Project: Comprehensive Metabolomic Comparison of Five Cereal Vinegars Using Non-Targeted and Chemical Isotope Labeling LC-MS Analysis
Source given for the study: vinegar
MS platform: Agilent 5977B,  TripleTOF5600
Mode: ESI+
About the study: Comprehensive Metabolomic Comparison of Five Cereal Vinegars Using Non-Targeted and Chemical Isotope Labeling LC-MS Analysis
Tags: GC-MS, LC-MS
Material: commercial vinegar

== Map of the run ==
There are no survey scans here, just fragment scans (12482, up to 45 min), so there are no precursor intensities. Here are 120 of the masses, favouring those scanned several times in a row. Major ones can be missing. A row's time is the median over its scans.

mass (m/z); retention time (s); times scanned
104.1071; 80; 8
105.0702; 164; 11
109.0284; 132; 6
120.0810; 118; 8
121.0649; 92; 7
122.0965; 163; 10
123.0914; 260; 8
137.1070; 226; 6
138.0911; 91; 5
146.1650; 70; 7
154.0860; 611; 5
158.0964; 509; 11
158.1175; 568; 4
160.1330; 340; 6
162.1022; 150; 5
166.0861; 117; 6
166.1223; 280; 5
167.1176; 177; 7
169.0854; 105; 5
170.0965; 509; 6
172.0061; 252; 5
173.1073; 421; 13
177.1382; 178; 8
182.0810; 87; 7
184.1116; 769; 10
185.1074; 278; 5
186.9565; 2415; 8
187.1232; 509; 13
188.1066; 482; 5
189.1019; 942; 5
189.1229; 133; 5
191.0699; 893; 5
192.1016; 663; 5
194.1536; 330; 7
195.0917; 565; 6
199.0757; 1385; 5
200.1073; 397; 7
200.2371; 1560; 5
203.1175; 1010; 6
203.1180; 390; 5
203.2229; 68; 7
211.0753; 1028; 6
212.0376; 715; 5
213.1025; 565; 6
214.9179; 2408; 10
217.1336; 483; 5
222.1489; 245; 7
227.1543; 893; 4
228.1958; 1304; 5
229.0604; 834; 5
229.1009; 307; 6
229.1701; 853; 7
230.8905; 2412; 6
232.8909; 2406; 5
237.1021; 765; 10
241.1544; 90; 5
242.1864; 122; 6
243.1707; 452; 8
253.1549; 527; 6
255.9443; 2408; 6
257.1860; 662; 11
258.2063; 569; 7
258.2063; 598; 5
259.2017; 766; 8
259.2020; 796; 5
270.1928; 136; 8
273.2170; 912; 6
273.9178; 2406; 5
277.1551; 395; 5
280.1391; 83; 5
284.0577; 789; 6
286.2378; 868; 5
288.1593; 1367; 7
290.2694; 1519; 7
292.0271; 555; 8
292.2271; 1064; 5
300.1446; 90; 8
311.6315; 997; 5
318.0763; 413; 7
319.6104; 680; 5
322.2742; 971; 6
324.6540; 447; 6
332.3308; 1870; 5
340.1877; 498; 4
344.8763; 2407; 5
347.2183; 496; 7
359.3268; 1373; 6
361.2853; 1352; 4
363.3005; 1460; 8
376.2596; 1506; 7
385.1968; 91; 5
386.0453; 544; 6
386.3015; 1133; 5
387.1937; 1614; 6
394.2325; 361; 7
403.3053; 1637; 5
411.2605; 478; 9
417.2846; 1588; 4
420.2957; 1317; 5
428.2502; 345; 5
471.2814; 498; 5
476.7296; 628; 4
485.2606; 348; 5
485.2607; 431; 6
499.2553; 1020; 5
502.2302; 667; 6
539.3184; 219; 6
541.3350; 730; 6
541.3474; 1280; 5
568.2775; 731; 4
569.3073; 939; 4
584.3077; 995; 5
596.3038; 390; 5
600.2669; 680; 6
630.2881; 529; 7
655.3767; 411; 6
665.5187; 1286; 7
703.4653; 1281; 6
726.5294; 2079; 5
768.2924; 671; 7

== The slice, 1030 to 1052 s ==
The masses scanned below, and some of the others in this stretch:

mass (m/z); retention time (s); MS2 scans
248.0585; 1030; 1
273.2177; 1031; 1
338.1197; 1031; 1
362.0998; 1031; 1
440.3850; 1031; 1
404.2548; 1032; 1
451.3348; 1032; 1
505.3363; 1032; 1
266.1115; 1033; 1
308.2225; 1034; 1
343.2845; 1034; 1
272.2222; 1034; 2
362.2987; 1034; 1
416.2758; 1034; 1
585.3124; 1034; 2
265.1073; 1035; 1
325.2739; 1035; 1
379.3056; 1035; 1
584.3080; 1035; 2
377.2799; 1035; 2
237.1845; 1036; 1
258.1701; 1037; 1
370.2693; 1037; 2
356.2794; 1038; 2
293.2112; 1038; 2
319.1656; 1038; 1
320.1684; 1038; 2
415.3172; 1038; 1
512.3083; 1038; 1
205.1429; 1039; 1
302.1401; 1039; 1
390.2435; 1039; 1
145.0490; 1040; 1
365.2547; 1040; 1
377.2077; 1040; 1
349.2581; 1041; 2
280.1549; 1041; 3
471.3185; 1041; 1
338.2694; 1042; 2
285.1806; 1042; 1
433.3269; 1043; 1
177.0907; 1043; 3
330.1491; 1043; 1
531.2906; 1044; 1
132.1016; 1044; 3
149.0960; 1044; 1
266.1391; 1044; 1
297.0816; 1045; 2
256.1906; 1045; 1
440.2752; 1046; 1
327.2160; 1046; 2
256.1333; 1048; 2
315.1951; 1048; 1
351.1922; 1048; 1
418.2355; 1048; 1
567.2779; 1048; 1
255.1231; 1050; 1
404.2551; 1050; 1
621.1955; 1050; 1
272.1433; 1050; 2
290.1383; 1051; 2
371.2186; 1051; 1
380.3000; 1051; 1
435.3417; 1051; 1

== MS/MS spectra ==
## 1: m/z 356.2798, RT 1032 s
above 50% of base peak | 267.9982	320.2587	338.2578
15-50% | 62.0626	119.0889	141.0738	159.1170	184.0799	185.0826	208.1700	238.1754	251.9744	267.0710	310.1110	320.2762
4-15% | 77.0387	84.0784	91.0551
Mass differences fit 2 H2O to 320.2587. By mass alone: 91.0551 C7H7+, 77.0387 C6H5+.

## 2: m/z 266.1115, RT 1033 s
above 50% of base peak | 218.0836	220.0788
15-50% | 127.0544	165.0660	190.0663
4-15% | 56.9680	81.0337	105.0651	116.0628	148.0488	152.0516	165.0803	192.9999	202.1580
By mass alone: 105.0651 C3H9N2O2+.

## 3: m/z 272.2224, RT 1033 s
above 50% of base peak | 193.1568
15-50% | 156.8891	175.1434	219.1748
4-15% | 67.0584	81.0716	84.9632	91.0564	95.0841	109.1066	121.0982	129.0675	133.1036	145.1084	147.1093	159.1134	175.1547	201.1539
The ion is C15H30NO3+.

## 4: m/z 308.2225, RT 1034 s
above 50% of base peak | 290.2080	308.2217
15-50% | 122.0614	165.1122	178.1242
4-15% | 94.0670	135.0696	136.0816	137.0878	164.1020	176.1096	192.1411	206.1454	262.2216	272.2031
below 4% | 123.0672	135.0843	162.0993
Tentative composition C18H30NO3+.

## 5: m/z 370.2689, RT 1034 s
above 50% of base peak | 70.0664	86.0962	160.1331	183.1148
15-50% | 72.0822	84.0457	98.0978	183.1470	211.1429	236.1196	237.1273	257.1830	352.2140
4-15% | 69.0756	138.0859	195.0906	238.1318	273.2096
The ion is C19H36N3O4+. Estimated probability 0.90.
Annotated peaks: 70.0664 C4H8N+; 84.0457 C4H6NO+; 86.0962 C5H12N+; 98.0978 C6H12N+; 160.1331 C8H18NO2+; 195.0906 C10H13NO3+•; 273.2096 C18H27NO+•

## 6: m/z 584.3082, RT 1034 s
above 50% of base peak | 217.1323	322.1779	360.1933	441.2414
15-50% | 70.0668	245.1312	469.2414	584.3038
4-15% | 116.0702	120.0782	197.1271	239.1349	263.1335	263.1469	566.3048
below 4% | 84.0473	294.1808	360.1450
C30H42N5O7+; most likely C30H41N5O7 as [M+H]+. No structure assigned. Estimated probability 0.93. Likely class: Polypeptides.
Chance of each structure for C30H41N5O7 [M+H]+: CCC(C)C(NC(=O)C1CCC(=O)N1)C(=O)N1CCCC1C(=O)NC(Cc1ccccc1)C(=O)N1CCCC1C(=O)O (in silico): 12%; something else: 88%
Annotated peaks: 116.0702 C5H10NO2+; 239.1349 C7H19N4O5+; 322.1779 C16H24N3O4+; 360.1933 C19H26N3O4+; 441.2414 C25H33N2O5+; 584.3038 C30H42N5O7+ (precursor)

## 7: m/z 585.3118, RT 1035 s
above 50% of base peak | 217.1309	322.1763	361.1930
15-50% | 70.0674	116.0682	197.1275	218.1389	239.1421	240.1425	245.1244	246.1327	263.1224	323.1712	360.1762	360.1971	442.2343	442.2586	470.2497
C30H42N5O7+; most likely C30H41N5O7 as [M+H]+. No structure assigned. Estimated probability 0.85. Likely class: Polypeptides. The selected precursor is its M+1 isotope peak.

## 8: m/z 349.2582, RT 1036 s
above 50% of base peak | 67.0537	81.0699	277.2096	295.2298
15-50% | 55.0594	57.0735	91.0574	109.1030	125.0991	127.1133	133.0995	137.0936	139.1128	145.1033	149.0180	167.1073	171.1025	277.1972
Tentative composition C18H37O6+.

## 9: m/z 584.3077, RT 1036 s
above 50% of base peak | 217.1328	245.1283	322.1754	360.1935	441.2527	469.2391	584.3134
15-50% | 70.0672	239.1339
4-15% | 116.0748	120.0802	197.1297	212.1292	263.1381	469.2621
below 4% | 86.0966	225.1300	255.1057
C30H42N5O7+; most likely C30H41N5O7 as [M+H]+. No structure assigned. Estimated probability 0.96. Likely class: Polypeptides.
Annotated peaks: 120.0802 C8H10N+; 197.1297 C10H17N2O2+; 212.1292 C11H18NO3+; 245.1283 C14H17N2O2+; 322.1754 C16H24N3O4+; 360.1935 C19H26N3O4+; 469.2391 C29H31N3O3+•; 584.3134 C30H42N5O7+ (precursor)

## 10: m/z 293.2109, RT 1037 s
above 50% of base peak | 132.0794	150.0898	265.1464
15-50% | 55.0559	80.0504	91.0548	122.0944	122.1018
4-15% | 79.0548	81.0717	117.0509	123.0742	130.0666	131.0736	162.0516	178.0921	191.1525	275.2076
Tentative composition C18H29O3+. This spectrum alone may not be enough to confirm it.

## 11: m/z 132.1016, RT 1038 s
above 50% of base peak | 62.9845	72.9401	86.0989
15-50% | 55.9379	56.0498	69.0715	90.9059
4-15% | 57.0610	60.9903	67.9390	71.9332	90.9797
The ion is C6H14NO2+. Some main peaks are unassigned, so the spectrum may be mixed.

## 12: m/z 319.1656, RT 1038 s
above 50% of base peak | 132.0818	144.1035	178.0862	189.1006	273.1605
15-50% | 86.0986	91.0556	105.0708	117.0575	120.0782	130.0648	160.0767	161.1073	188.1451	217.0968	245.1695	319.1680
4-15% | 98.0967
C17H23N2O4+; most likely C17H22N2O4 as [M+H]+. No structure assigned. Estimated probability 0.98. Likely class: Carboxylic acids and derivatives.
Annotated peaks: 91.0556 C7H7+; 98.0967 C6H12N+; 105.0708 C8H9+; 117.0575 C8H7N+•; 130.0648 C9H8N+; 132.0818 C9H10N+; 144.1035 C7H14NO2+; 160.0767 C10H10NO+; 161.1073 C10H13N2+; 178.0862 C10H12NO2+; 188.1451 C13H18N+; 217.0968 C12H13N2O2+; 273.1605 C16H21N2O2+ (CH2O2 lost); 319.1680 C17H23N2O4+ (precursor)

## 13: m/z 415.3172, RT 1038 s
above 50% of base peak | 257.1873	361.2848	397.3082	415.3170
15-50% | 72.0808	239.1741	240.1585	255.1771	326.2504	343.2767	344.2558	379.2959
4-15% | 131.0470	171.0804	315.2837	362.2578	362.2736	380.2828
C22H43N2O5+ fits the precursor's mass; [M+H]+ of C22H42N2O5. Structure not assigned.
Annotated peaks: 72.0808 C4H10N+; 171.0804 C12H11O+; 240.1585 C13H22NO3+; 257.1873 C13H25N2O3+; 326.2504 C22H32NO+; 343.2767 C22H35N2O+; 361.2848 C22H37N2O2+ (3 H2O lost); 379.2959 C22H39N2O3+ (2 H2O lost); 380.2828 C22H38NO4+ (H2O + NH3 lost); 397.3082 C22H41N2O4+ (H2O lost); 415.3170 C22H43N2O5+ (precursor)

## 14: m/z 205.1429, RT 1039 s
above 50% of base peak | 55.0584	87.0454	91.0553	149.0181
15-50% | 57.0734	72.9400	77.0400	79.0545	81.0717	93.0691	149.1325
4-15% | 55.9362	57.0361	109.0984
Tentative composition C10H21O4+. Some main peaks are unassigned, so the spectrum may be mixed.

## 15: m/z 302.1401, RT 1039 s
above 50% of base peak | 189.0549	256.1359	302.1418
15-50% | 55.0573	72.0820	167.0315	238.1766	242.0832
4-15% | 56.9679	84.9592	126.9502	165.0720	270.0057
Tentative composition C17H20NO4+. Another ion of the same compound would help confirm this.

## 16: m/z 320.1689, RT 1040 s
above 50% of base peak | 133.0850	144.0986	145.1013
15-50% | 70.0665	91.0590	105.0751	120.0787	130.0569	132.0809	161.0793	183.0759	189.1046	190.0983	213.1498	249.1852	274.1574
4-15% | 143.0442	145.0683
Tentative composition C17H23N2O4+. The selected precursor is its M+1 isotope peak.

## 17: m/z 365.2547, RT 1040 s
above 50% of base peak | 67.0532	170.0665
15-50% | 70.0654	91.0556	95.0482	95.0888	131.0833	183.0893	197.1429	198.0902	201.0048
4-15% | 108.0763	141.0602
By mass alone: 91.0556 C7H7+, 70.0654 C4H8N+. Commonly read as 91.0556 (benzyl or tropylium), 70.0654 (proline immonium), though other structures fit.

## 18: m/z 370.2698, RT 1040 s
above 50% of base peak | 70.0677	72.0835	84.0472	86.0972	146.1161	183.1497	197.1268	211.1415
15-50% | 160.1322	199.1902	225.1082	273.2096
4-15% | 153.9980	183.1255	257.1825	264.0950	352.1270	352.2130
Tentative composition C19H36N3O4+. A better scan would help confirm this.

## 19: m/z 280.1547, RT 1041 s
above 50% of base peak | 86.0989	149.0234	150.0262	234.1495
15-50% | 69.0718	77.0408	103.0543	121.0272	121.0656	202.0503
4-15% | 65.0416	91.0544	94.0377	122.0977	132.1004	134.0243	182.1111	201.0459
Tentative composition C15H22NO4+.

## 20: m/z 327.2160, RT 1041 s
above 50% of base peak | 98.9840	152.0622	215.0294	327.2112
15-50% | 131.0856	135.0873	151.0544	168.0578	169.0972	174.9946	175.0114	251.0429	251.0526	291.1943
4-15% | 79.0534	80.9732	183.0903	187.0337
Tentative composition C18H31O5+. A better scan would help confirm this.

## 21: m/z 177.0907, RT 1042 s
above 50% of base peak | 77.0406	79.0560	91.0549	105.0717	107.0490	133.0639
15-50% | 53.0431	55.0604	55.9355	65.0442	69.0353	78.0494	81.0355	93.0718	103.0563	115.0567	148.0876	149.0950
The ion is C11H13O2+. A better scan would help confirm this. Some main peaks are unassigned, so the spectrum may be mixed.

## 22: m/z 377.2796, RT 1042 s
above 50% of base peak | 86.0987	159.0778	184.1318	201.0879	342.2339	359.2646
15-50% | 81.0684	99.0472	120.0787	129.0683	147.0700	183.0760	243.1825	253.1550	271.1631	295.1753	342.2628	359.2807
Tentative composition C22H37N2O3+.

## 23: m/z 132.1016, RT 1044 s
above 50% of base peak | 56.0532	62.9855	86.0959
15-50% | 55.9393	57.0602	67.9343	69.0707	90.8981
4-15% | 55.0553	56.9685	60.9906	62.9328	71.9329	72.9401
C6H14NO2+; most likely C6H13NO2 as [M+H]+. No structure assigned. Some main peaks are unassigned, so the spectrum may be mixed.

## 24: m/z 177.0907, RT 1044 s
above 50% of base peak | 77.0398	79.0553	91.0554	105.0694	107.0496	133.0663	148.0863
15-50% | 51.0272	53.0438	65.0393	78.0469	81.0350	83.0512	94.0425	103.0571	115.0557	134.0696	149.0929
C11H13O2+; most likely C11H12O2 as [M+H]+. No structure assigned. Estimated probability 0.85.
Annotated peaks: 65.0393 C5H5+; 77.0398 C6H5+; 78.0469 C6H6+•; 79.0553 C6H7+ (C5H6O2 lost); 91.0554 C7H7+ (C4H6O2 lost); 94.0425 C6H6O+•; 105.0694 C8H9+ (C3H4O2 lost); 107.0496 C7H7O+ (C4H6O lost); 115.0557 C9H7+ (C2H6O2 lost); 133.0663 C9H9O+ (C2H4O lost)

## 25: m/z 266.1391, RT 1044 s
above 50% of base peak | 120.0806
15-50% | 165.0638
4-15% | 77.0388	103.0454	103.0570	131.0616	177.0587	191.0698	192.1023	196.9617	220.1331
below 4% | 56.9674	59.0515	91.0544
The ion is C14H20NO4+. Estimated probability 0.92.
Annotated peaks: 77.0388 C6H5+; 120.0806 C8H10N+; 191.0698 C11H11O3+ (C3H9NO lost); 192.1023 C11H14NO2+ (C3H6O2 lost); 220.1331 C13H18NO2+ (CH2O2 lost)

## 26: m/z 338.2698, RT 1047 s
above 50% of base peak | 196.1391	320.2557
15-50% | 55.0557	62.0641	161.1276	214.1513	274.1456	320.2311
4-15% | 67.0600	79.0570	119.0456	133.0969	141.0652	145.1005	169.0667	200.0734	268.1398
Tentative composition C20H36NO3+. A better scan would help confirm this.

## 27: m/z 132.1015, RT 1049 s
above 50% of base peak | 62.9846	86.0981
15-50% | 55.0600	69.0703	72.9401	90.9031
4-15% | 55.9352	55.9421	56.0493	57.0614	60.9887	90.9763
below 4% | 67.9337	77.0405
The ion is C6H14NO2+. Some main peaks are unassigned, so the spectrum may be mixed.

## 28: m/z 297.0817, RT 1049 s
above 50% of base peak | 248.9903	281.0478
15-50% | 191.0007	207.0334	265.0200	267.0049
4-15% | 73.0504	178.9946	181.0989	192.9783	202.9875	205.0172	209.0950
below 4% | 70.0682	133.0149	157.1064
Likely siloxane background ion. Estimated probability 0.95.

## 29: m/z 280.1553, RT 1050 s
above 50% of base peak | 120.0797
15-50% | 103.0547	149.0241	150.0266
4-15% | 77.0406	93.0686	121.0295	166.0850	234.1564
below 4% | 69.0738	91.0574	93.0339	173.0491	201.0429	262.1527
Tentative composition C15H22NO4+. A better scan would help confirm this.

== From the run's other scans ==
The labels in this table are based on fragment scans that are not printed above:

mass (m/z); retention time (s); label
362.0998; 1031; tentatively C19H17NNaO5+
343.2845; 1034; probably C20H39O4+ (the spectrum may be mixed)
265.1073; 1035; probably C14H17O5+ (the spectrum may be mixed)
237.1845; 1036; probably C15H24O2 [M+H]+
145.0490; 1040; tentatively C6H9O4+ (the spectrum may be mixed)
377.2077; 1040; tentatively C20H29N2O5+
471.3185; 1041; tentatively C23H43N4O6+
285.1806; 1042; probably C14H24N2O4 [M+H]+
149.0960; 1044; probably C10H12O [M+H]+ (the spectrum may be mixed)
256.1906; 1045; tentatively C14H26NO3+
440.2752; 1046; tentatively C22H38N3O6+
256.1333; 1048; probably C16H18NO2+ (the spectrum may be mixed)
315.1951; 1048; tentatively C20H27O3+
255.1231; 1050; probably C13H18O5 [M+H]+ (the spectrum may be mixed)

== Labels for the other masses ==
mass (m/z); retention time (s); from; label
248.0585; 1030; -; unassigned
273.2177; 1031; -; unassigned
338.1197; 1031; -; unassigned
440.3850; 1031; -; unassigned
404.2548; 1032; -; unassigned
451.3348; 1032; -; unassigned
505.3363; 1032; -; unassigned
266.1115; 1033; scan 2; unassigned
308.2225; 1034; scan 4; tentatively C18H30NO3+
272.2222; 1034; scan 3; probably C15H30NO3+
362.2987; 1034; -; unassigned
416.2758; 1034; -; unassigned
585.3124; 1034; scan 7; perhaps an isotope peak of C30H42N5O7+
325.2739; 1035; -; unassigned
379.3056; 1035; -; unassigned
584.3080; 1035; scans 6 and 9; probably C30H41N5O7 [M+H]+
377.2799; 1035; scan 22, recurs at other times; tentatively C22H37N2O3+ (perhaps background, or a peak's tail)
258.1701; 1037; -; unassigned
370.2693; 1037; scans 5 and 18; C19H36N3O4+
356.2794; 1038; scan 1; unassigned
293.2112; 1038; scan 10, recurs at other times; tentatively C18H29O3+ (perhaps background, or a peak's tail)
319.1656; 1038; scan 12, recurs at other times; probably C17H22N2O4 [M+H]+ (perhaps background, or a peak's tail)
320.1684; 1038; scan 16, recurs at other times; perhaps an isotope peak of C17H23N2O4+ (perhaps background, or a peak's tail)
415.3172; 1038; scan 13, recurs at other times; probably C22H42N2O5 [M+H]+ (perhaps background, or a peak's tail)
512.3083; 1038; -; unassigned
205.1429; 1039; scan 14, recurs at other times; tentatively C10H21O4+ (the spectrum may be mixed) (perhaps background, or a peak's tail)
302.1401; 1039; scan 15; tentatively C17H20NO4+
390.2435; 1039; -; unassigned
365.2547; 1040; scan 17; unassigned
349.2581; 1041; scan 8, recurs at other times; tentatively C18H37O6+ (perhaps background, or a peak's tail)
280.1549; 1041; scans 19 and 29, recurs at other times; tentatively C15H22NO4+ (perhaps background, or a peak's tail)
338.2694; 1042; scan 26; tentatively C20H36NO3+
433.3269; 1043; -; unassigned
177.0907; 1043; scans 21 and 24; probably C11H12O2 [M+H]+
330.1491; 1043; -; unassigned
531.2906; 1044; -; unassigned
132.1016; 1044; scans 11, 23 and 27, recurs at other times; probably C6H13NO2 [M+H]+ (the spectrum may be mixed) (perhaps background, or a peak's tail)
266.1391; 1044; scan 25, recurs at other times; C14H20NO4+ (perhaps background, or a peak's tail)
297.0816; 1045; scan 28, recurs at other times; probably a siloxane background ion (perhaps background, or a peak's tail)
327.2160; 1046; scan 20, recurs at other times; tentatively C18H31O5+ (perhaps background, or a peak's tail)
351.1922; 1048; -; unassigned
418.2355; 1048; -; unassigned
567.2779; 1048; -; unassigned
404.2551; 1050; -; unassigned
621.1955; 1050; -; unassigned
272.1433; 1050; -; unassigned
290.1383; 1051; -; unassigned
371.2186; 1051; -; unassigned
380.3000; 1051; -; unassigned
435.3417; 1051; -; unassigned